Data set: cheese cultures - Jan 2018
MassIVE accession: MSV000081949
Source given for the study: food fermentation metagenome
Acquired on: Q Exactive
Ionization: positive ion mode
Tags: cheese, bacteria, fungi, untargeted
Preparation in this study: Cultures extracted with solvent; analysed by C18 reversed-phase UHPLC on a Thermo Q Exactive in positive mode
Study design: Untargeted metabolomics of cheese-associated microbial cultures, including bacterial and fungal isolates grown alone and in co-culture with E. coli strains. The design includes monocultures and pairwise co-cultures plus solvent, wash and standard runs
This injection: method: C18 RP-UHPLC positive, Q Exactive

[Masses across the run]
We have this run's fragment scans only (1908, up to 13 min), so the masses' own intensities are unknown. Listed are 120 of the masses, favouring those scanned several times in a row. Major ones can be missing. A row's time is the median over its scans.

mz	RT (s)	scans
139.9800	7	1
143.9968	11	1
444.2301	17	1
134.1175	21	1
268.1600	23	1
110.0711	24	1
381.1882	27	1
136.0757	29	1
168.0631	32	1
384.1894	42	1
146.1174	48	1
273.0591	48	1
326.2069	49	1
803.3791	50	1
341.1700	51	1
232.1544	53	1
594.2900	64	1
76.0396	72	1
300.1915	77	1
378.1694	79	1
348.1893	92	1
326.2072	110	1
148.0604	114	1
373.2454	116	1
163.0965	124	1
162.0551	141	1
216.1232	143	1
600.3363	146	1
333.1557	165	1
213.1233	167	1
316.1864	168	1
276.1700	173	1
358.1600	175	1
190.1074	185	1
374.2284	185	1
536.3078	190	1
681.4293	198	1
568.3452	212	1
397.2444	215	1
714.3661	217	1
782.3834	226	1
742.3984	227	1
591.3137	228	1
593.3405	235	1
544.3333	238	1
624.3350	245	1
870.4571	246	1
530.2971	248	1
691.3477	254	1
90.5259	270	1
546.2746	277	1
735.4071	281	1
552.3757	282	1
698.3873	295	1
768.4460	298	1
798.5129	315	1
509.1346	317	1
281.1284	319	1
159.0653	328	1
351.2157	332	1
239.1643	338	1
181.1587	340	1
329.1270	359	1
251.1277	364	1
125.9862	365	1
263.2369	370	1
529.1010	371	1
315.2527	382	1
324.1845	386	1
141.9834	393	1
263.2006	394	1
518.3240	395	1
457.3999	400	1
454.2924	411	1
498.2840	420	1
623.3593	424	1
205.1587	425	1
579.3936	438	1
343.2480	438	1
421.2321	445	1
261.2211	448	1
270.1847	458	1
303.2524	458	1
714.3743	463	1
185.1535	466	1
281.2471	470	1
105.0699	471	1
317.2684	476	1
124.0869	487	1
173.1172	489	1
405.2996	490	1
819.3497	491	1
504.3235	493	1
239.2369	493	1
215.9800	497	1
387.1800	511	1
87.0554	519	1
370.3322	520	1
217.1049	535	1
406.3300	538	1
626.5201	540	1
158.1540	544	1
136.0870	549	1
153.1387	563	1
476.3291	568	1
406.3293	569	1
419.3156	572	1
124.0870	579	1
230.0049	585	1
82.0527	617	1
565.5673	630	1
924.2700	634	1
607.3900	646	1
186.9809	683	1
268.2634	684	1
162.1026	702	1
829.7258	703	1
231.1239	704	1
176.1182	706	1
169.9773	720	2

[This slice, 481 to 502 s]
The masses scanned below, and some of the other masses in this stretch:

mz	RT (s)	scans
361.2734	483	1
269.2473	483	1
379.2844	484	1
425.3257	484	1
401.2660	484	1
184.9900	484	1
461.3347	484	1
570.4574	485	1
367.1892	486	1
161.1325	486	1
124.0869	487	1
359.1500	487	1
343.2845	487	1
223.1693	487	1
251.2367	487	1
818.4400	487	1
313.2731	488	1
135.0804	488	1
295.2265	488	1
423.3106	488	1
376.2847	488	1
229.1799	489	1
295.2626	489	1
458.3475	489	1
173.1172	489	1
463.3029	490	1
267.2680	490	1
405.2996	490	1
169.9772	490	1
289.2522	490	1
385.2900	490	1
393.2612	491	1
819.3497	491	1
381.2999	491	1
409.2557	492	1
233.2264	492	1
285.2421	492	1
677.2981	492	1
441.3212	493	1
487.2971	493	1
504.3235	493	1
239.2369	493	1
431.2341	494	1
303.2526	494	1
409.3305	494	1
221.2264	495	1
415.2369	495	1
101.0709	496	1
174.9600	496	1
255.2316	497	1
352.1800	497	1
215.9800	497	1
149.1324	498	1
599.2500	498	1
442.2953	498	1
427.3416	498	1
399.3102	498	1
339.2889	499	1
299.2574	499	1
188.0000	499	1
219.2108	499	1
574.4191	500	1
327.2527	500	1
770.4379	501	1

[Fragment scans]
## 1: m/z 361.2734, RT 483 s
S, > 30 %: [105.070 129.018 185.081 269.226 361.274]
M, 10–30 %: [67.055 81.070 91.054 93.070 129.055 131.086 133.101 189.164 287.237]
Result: Ion formula C23H37O3+; adduct and structure open.
Peak assignments: m/z 67.055 C5H7+ | m/z 81.070 C6H9+ | m/z 91.054 C7H7+ | m/z 93.070 C7H9+ | m/z 105.070 C8H9+ | m/z 129.055 C6H9O3+ | m/z 131.086 C10H11+ | m/z 133.101 C10H13+ | m/z 189.164 C14H21+ | m/z 269.226 C20H29+ | m/z 287.237 C20H31O+ | m/z 361.274 C23H37O3+ precursor

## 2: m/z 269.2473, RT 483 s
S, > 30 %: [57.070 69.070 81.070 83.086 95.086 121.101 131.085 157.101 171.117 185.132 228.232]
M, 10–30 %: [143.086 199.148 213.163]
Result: Ion formula C17H33O2+; adduct and structure open.

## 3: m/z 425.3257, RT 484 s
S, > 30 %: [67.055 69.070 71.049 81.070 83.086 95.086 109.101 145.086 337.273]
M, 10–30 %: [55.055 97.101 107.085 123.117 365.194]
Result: Best ion formula, uncertain: C25H45O5+.
Peak assignments: m/z 55.055 C4H7+ | m/z 67.055 C5H7+ | m/z 69.070 C5H9+ | m/z 71.049 C4H7O+ | m/z 81.070 C6H9+ | m/z 83.086 C6H11+ | m/z 95.086 C7H11+ | m/z 97.101 C7H13+ | m/z 107.085 C8H11+ | m/z 109.101 C8H13+ | m/z 123.117 C9H15+ | m/z 145.086 C7H13O3+ | m/z 337.273 C21H37O3+

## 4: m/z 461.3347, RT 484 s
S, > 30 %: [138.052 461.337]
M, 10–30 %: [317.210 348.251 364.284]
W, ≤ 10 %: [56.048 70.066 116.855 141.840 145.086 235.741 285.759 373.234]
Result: Ion C25H46N2NaO4+, likely [M+Na]+ of C25H46N2O4; structure open. Class: Carboxylic acids and derivatives.
Structure candidates for C25H46N2O4 [M+Na]+, most likely first: CCCCCCCCCCCCCCC(=O)NC(C(=O)N1CCCC1C(=O)O)C(C)C (in silico): 0.05 | other: 0.95
Peak assignments: m/z 70.066 C4H8N+ | m/z 138.052 C5H9NNaO2+ | m/z 145.086 C7H13O3+ | m/z 317.210 C18H30NaO3+ | m/z 348.251 C19H35NNaO3+ | m/z 373.234 C21H34NaO4+ | m/z 461.337 C25H46N2NaO4+ precursor

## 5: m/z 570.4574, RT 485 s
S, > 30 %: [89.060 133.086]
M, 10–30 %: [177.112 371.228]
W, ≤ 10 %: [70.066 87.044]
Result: Ion C29H64NO9+, likely [M+NH4]+ of C29H60O9; structure open. Class: Organooxygen compounds.
Structure candidates for C29H60O9 [M+NH4]+, most likely first: CCCCCCCCCCCC(C)OCCOCCOCCOCCOCCOCCOCCOCCO: 0.26 | CCCCCCCCCCCCCOCCOCCOCCOCCOCCOCCOCCOCCO: 0.14 | CCCCCCCCCCC(CC)OCCOCCOCCOCCOCCOCCOCCOCCO (in silico): 0.04 | CCCCCCC(CCCCCC)OCCOCCOCCOCCOCCOCCOCCOCCO (in silico): 0.03 | other: 0.53
Peak assignments: m/z 87.044 C4H7O2+ | m/z 89.060 C4H9O2+ | m/z 133.086 C6H13O3+ | m/z 177.112 C8H17O4+ | m/z 371.228 C16H35O9+

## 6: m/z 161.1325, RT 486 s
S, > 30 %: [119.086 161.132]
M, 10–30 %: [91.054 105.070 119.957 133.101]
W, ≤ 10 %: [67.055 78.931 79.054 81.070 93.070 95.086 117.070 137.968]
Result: Ion formula C12H17+; adduct and structure open.
Structure candidates for C12H18O [M+H-H2O]+, most likely first: CC1(C)C2CC=C(C3(O)CC3)C1C2: 0.05 | 2-ethenyl-6-ethylidenebicyclo[2.2.2]octan-2-ol, C=CC1(O)CC2CCC1C(=CC)C2: 0.05 | other: 0.90
Peak assignments: m/z 67.055 C5H7+ | m/z 79.054 C6H7+ | m/z 81.070 C6H9+ | m/z 91.054 C7H7+ | m/z 93.070 C7H9+ | m/z 95.086 C7H11+ | m/z 105.070 C8H9+ | m/z 117.070 C9H9+ | m/z 119.086 C9H11+ | m/z 133.101 C10H13+ | m/z 161.132 C12H17+ precursor

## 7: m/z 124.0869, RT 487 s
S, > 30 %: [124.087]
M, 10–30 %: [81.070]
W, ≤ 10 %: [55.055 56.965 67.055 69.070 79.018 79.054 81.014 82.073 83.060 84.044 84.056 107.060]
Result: Ion formula C6H10N3+; adduct and structure open.

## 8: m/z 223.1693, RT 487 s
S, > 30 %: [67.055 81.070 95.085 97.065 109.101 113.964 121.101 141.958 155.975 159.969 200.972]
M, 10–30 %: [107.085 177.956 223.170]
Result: Ion C14H23O2+, likely [M+H]+ of C14H22O2; structure open.
Peak assignments: m/z 67.055 C5H7+ | m/z 81.070 C6H9+ | m/z 95.085 C7H11+ | m/z 97.065 C6H9O+ | m/z 107.085 C8H11+ | m/z 109.101 C8H13+ | m/z 121.101 C9H13+ | m/z 223.170 C14H23O2+ precursor

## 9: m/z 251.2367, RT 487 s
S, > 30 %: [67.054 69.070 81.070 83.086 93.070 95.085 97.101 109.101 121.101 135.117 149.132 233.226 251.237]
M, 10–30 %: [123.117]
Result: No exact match. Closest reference: FA 18:1 ([M+H-H2O]+ 265.2526), shifted by -14.0157 (-CH2). That gives C17H31O+.
Peak assignments: m/z 67.054 C5H7+ | m/z 69.070 C5H9+ | m/z 81.070 C6H9+ | m/z 83.086 C6H11+ | m/z 93.070 C7H9+ | m/z 95.085 C7H11+ | m/z 97.101 C7H13+ | m/z 109.101 C8H13+ | m/z 121.101 C9H13+ | m/z 123.117 C9H15+ | m/z 135.117 C10H15+ | m/z 149.132 C11H17+ | m/z 233.226 C17H29+ | m/z 251.237 C17H31O+ precursor

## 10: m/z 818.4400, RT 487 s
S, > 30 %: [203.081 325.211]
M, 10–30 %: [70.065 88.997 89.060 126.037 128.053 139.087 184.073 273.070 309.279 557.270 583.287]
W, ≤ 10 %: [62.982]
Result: Low-mass fragments fit 139.087 C7H11N2O+, 89.060 C4H9O2+, 70.065 C4H8N+. Possible markers: 89.060 (polyethylene glycol unit).

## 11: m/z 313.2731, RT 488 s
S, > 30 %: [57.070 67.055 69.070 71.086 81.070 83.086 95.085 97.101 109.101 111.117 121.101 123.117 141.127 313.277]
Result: Ion formula C19H37O3+; adduct and structure open. Class: Fatty Acyls.
Peak assignments: m/z 57.070 C4H9+ | m/z 67.055 C5H7+ | m/z 69.070 C5H9+ | m/z 71.086 C5H11+ | m/z 81.070 C6H9+ | m/z 83.086 C6H11+ | m/z 95.085 C7H11+ | m/z 97.101 C7H13+ | m/z 109.101 C8H13+ | m/z 111.117 C8H15+ | m/z 121.101 C9H13+ | m/z 123.117 C9H15+ | m/z 141.127 C9H17O+ | m/z 313.277 C19H37O3+ precursor

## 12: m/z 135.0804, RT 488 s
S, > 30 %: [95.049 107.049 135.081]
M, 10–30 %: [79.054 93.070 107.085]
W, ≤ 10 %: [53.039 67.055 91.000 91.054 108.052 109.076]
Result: Ion formula C9H11O+; adduct and structure open. Class: Phenol ethers.
Peak assignments: m/z 53.039 C4H5+ | m/z 67.055 C5H7+ | m/z 79.054 C6H7+ | m/z 91.054 C7H7+ | m/z 93.070 C7H9+ | m/z 95.049 C6H7O+ | m/z 107.049 C7H7O+ | m/z 107.085 C8H11+ | m/z 135.081 C9H11O+ precursor

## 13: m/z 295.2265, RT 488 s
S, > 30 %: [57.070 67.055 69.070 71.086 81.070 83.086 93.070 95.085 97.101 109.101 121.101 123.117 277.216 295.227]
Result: Ion formula C18H31O3+; adduct and structure open.
Peak assignments: m/z 57.070 C4H9+ | m/z 67.055 C5H7+ | m/z 69.070 C5H9+ | m/z 71.086 C5H11+ | m/z 81.070 C6H9+ | m/z 83.086 C6H11+ | m/z 93.070 C7H9+ | m/z 95.085 C7H11+ | m/z 97.101 C7H13+ | m/z 109.101 C8H13+ | m/z 121.101 C9H13+ | m/z 123.117 C9H15+ | m/z 277.216 C18H29O2+ | m/z 295.227 C18H31O3+ precursor

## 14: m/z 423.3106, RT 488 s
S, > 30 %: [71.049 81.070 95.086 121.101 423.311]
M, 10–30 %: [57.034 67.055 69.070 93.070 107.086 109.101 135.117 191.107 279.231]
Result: Ion formula C25H43O5+; adduct and structure open.
Peak assignments: m/z 57.034 C3H5O+ | m/z 67.055 C5H7+ | m/z 69.070 C5H9+ | m/z 71.049 C4H7O+ | m/z 81.070 C6H9+ | m/z 93.070 C7H9+ | m/z 95.086 C7H11+ | m/z 107.086 C8H11+ | m/z 109.101 C8H13+ | m/z 121.101 C9H13+ | m/z 135.117 C10H15+ | m/z 191.107 C12H15O2+ | m/z 279.231 C18H31O2+ | m/z 423.311 C25H43O5+ precursor

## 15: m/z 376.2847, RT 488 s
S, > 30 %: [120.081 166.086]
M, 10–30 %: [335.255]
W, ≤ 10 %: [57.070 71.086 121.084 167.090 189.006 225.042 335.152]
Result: Level 2: N-Tetradecanoylphenylalanine | C23H37NO3 | [M+H]+ | CCCCCCCCCCCCCC(=O)NC(Cc1ccccc1)C(=O)O Branching and double-bond position are not determined by this spectrum.
Peak assignments: m/z 57.070 C4H9+ | m/z 71.086 C5H11+ | m/z 120.081 C8H10N+ | m/z 166.086 C9H12NO2+

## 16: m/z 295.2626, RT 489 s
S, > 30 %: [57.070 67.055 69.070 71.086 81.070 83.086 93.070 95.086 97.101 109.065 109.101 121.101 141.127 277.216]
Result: Tentatively the lipid FA 18:1;O methyl ester (C19H36O3, [M+H-H2O]+).
Peak assignments: m/z 57.070 C4H9+ | m/z 67.055 C5H7+ | m/z 69.070 C5H9+ | m/z 71.086 C5H11+ | m/z 81.070 C6H9+ | m/z 83.086 C6H11+ | m/z 93.070 C7H9+ | m/z 95.086 C7H11+ | m/z 97.101 C7H13+ | m/z 109.065 C7H9O+ | m/z 109.101 C8H13+ | m/z 121.101 C9H13+ | m/z 141.127 C9H17O+

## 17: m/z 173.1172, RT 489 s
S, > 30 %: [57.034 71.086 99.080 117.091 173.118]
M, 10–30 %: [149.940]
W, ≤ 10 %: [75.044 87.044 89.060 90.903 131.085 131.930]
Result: Ion formula C9H17O3+; adduct and structure open.
Structure candidates, most likely first: [(2R)-2,3-dihydroxypropyl] hexanoate, CCCCCC(=O)OCC(O)CO as [M+H-H2O]+: 0.28 | oxiran-2-ylmethyl hexanoate, CCCCCC(=O)OCC1CO1 as [M+H]+: 0.07 | other: 0.65
Peak assignments: m/z 57.034 C3H5O+ | m/z 71.086 C5H11+ | m/z 75.044 C3H7O2+ | m/z 87.044 C4H7O2+ | m/z 89.060 C4H9O2+ | m/z 99.080 C6H11O+ | m/z 117.091 C6H13O2+ | m/z 173.118 C9H17O3+ precursor

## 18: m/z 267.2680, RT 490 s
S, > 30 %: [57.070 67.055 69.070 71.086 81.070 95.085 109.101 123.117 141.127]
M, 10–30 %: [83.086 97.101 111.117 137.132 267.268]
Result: Ion formula C18H35O+; adduct and structure open. Class: Fatty Acyls.
Peak assignments: m/z 57.070 C4H9+ | m/z 67.055 C5H7+ | m/z 69.070 C5H9+ | m/z 71.086 C5H11+ | m/z 81.070 C6H9+ | m/z 83.086 C6H11+ | m/z 95.085 C7H11+ | m/z 97.101 C7H13+ | m/z 109.101 C8H13+ | m/z 111.117 C8H15+ | m/z 123.117 C9H15+ | m/z 137.132 C10H17+ | m/z 141.127 C9H17O+ | m/z 267.268 C18H35O+ precursor

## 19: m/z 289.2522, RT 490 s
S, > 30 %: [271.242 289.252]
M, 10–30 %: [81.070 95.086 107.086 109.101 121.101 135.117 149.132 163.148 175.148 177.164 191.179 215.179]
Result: Ion formula C20H33O+; adduct and structure open.
Peak assignments: m/z 81.070 C6H9+ | m/z 95.086 C7H11+ | m/z 107.086 C8H11+ | m/z 109.101 C8H13+ | m/z 121.101 C9H13+ | m/z 135.117 C10H15+ | m/z 149.132 C11H17+ | m/z 163.148 C12H19+ | m/z 175.148 C13H19+ | m/z 177.164 C13H21+ | m/z 191.179 C14H23+ | m/z 215.179 C16H23+ | m/z 271.242 C20H31+ | m/z 289.252 C20H33O+ precursor

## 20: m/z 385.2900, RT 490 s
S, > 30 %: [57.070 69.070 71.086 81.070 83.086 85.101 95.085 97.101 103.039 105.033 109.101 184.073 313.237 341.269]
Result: Low-mass fragments fit 109.101 C8H13+, 103.039 C4H7O3+, 97.101 C7H13+, 95.085 C7H11+, 85.101 C6H13+, 83.086 C6H11+, 81.070 C6H9+, 71.086 C5H11+, 69.070 C5H9+, 57.070 C4H9+.

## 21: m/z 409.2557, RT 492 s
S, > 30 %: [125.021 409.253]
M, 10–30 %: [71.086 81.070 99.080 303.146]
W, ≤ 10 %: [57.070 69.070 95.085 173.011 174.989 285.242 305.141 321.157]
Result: Low-mass fragments fit 99.080 C6H11O+, 95.085 C7H11+, 81.070 C6H9+, 71.086 C5H11+, 69.070 C5H9+, 57.070 C4H9+.

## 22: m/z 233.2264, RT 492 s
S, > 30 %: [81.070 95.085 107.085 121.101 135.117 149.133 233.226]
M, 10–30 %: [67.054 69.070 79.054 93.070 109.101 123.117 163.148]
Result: Ion formula C17H29+; adduct and structure open.
Peak assignments: m/z 67.054 C5H7+ | m/z 69.070 C5H9+ | m/z 79.054 C6H7+ | m/z 81.070 C6H9+ | m/z 93.070 C7H9+ | m/z 95.085 C7H11+ | m/z 107.085 C8H11+ | m/z 109.101 C8H13+ | m/z 121.101 C9H13+ | m/z 123.117 C9H15+ | m/z 135.117 C10H15+ | m/z 149.133 C11H17+ | m/z 163.148 C12H19+ | m/z 233.226 C17H29+ precursor

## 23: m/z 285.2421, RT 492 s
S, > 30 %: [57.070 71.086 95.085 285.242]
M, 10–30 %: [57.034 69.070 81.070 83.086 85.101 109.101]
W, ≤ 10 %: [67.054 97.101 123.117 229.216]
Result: Ion formula C17H33O3+; adduct and structure open. Class: Glycerolipids.
Peak assignments: m/z 57.034 C3H5O+ | m/z 57.070 C4H9+ | m/z 67.054 C5H7+ | m/z 69.070 C5H9+ | m/z 71.086 C5H11+ | m/z 81.070 C6H9+ | m/z 83.086 C6H11+ | m/z 85.101 C6H13+ | m/z 95.085 C7H11+ | m/z 97.101 C7H13+ | m/z 109.101 C8H13+ | m/z 123.117 C9H15+ | m/z 229.216 C14H29O2+ | m/z 285.242 C17H33O3+ precursor

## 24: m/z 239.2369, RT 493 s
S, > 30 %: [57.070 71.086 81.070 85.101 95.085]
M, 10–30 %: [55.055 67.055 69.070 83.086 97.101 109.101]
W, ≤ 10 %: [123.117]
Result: Ion formula C16H31O+; adduct and structure open. Class: Fatty Acyls.
Peak assignments: m/z 55.055 C4H7+ | m/z 57.070 C4H9+ | m/z 67.055 C5H7+ | m/z 69.070 C5H9+ | m/z 71.086 C5H11+ | m/z 81.070 C6H9+ | m/z 83.086 C6H11+ | m/z 85.101 C6H13+ | m/z 95.085 C7H11+ | m/z 97.101 C7H13+ | m/z 109.101 C8H13+ | m/z 123.117 C9H15+

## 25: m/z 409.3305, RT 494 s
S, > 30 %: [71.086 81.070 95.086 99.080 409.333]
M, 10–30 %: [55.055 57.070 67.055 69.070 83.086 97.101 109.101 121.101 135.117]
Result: Ion formula C25H45O4+; adduct and structure open. Class: Glycerolipids.
Peak assignments: m/z 55.055 C4H7+ | m/z 57.070 C4H9+ | m/z 67.055 C5H7+ | m/z 69.070 C5H9+ | m/z 71.086 C5H11+ | m/z 81.070 C6H9+ | m/z 83.086 C6H11+ | m/z 95.086 C7H11+ | m/z 97.101 C7H13+ | m/z 99.080 C6H11O+ | m/z 109.101 C8H13+ | m/z 121.101 C9H13+ | m/z 135.117 C10H15+ | m/z 409.333 C25H45O4+ precursor

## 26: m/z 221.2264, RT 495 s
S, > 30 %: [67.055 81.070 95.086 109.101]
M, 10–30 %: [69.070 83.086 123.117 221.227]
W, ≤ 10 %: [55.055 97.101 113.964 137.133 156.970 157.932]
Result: Ion formula C16H29+; adduct and structure open.
Peak assignments: m/z 55.055 C4H7+ | m/z 67.055 C5H7+ | m/z 69.070 C5H9+ | m/z 81.070 C6H9+ | m/z 83.086 C6H11+ | m/z 95.086 C7H11+ | m/z 97.101 C7H13+ | m/z 109.101 C8H13+ | m/z 123.117 C9H15+ | m/z 137.133 C10H17+ | m/z 221.227 C16H29+ precursor

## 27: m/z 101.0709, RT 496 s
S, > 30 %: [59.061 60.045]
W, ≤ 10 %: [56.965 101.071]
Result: Best ion formula, uncertain: C4H9N2O+.
Peak assignments: m/z 59.061 C2H7N2+ | m/z 60.045 C2H6NO+ | m/z 101.071 C4H9N2O+ precursor

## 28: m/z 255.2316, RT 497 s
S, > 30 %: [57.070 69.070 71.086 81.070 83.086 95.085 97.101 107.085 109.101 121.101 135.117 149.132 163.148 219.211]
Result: Ion formula C16H31O2+; adduct and structure open. Class: Fatty Acyls.
Peak assignments: m/z 57.070 C4H9+ | m/z 69.070 C5H9+ | m/z 71.086 C5H11+ | m/z 81.070 C6H9+ | m/z 83.086 C6H11+ | m/z 95.085 C7H11+ | m/z 97.101 C7H13+ | m/z 107.085 C8H11+ | m/z 109.101 C8H13+ | m/z 121.101 C9H13+ | m/z 135.117 C10H15+ | m/z 219.211 C16H27+

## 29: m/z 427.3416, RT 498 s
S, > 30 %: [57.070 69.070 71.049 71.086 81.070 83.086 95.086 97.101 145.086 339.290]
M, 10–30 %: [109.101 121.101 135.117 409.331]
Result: Best ion formula, uncertain: C25H47O5+.
Peak assignments: m/z 57.070 C4H9+ | m/z 69.070 C5H9+ | m/z 71.049 C4H7O+ | m/z 71.086 C5H11+ | m/z 81.070 C6H9+ | m/z 83.086 C6H11+ | m/z 95.086 C7H11+ | m/z 97.101 C7H13+ | m/z 109.101 C8H13+ | m/z 121.101 C9H13+ | m/z 135.117 C10H15+ | m/z 145.086 C7H13O3+ | m/z 339.290 C21H39O3+ | m/z 409.331 C25H45O4+

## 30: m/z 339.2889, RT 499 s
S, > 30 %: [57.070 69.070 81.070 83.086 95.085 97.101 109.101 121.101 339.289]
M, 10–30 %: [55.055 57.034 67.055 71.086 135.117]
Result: Ion formula C21H39O3+; adduct and structure open. Class: Glycerolipids.
Peak assignments: m/z 55.055 C4H7+ | m/z 57.034 C3H5O+ | m/z 57.070 C4H9+ | m/z 67.055 C5H7+ | m/z 69.070 C5H9+ | m/z 71.086 C5H11+ | m/z 81.070 C6H9+ | m/z 83.086 C6H11+ | m/z 95.085 C7H11+ | m/z 97.101 C7H13+ | m/z 109.101 C8H13+ | m/z 121.101 C9H13+ | m/z 135.117 C10H15+ | m/z 339.289 C21H39O3+ precursor

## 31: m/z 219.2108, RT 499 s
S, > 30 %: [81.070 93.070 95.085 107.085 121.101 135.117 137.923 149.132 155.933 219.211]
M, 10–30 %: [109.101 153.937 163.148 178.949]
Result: Ion formula C16H27+; adduct and structure open.
Peak assignments: m/z 81.070 C6H9+ | m/z 93.070 C7H9+ | m/z 95.085 C7H11+ | m/z 107.085 C8H11+ | m/z 109.101 C8H13+ | m/z 121.101 C9H13+ | m/z 135.117 C10H15+ | m/z 149.132 C11H17+ | m/z 163.148 C12H19+ | m/z 219.211 C16H27+ precursor

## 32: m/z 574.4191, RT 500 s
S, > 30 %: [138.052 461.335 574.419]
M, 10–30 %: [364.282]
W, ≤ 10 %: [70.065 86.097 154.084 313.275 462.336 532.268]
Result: Ion C31H57N3NaO5+, likely [M+Na]+ of C31H57N3O5; structure open. Class: Polypeptides.
Peak assignments: m/z 70.065 C4H8N+ | m/z 138.052 C5H9NNaO2+ | m/z 461.335 C25H46N2NaO4+ | m/z 574.419 C31H57N3NaO5+ precursor

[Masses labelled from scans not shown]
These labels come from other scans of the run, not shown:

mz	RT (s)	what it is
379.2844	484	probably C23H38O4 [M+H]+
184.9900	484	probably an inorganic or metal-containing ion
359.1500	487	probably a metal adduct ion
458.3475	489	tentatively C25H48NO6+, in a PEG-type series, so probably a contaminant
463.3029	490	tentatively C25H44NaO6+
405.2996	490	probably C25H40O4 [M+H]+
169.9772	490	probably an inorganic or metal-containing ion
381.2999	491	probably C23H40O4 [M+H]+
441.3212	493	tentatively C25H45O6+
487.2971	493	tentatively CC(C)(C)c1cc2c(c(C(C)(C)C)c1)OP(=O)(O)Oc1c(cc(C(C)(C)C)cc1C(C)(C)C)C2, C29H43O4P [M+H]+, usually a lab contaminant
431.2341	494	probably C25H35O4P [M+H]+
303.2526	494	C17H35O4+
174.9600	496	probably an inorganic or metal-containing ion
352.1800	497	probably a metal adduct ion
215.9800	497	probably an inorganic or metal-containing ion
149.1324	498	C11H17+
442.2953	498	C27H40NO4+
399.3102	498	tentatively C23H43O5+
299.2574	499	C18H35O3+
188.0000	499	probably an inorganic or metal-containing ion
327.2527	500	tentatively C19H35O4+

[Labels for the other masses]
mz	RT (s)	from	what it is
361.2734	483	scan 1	C23H37O3+
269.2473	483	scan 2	probably C17H33O2+
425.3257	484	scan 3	tentatively C25H45O5+
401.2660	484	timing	probably [M+Na]+ of the molecule that gives 379.2844 (C23H38O4)
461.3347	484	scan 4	probably C25H46N2O4 [M+Na]+
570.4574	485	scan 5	probably C29H60O9 [M+NH4]+
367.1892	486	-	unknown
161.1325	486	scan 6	C12H17+
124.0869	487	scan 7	probably C6H10N3+
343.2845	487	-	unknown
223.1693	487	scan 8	probably C14H22O2 [M+H]+
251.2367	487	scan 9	C17H31O+
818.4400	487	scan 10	unknown
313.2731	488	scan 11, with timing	probably [M+H]+ of the molecule that gives 295.2626 (tentatively FA 18:1;O methyl ester)
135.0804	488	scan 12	C9H11O+
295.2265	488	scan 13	C18H31O3+
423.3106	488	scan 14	C25H43O5+
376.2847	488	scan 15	putatively N-Tetradecanoylphenylalanine or an isomer, C23H37NO3 [M+H]+
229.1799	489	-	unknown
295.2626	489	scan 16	tentatively FA 18:1;O methyl ester, C19H36O3 [M+H-H2O]+
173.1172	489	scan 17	C9H17O3+
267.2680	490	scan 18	C18H35O+
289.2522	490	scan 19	C20H33O+
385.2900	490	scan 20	unknown
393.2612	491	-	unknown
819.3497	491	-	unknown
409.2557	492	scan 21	unknown
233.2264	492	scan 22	C17H29+
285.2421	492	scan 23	C17H33O3+
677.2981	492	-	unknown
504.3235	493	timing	probably [M+NH4]+ of the molecule that gives 487.2971 (C29H43O4P), usually a lab contaminant
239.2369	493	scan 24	C16H31O+
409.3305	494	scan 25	C25H45O4+
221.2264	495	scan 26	C16H29+
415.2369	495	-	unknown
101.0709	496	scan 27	tentatively C4H9N2O+
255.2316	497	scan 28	C16H31O2+
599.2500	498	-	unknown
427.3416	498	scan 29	tentatively C25H47O5+
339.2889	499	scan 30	C21H39O3+
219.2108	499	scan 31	C16H27+
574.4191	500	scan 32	probably C31H57N3O5 [M+Na]+
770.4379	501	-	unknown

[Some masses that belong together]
- At 484 s, 2 masses probably come from one molecule, C23H38O4: 379.2844 [M+H]+ and 401.2660 [M+Na]+.
- At 489 s, 2 masses probably come from one molecule, tentatively FA 18:1;O methyl ester (C19H36O3): 295.2626 [M+H-H2O]+ and 313.2731 [M+H]+.
- At 493 s, 2 masses probably come from one molecule, tentatively CC(C)(C)c1cc2c(c(C(C)(C)C)c1)OP(=O)(O)Oc1c(cc(C(C)(C)C)cc1C(C)(C)C)C2 (C29H43O4P), usually a lab contaminant: 487.2971 [M+H]+ and 504.3235 [M+NH4]+.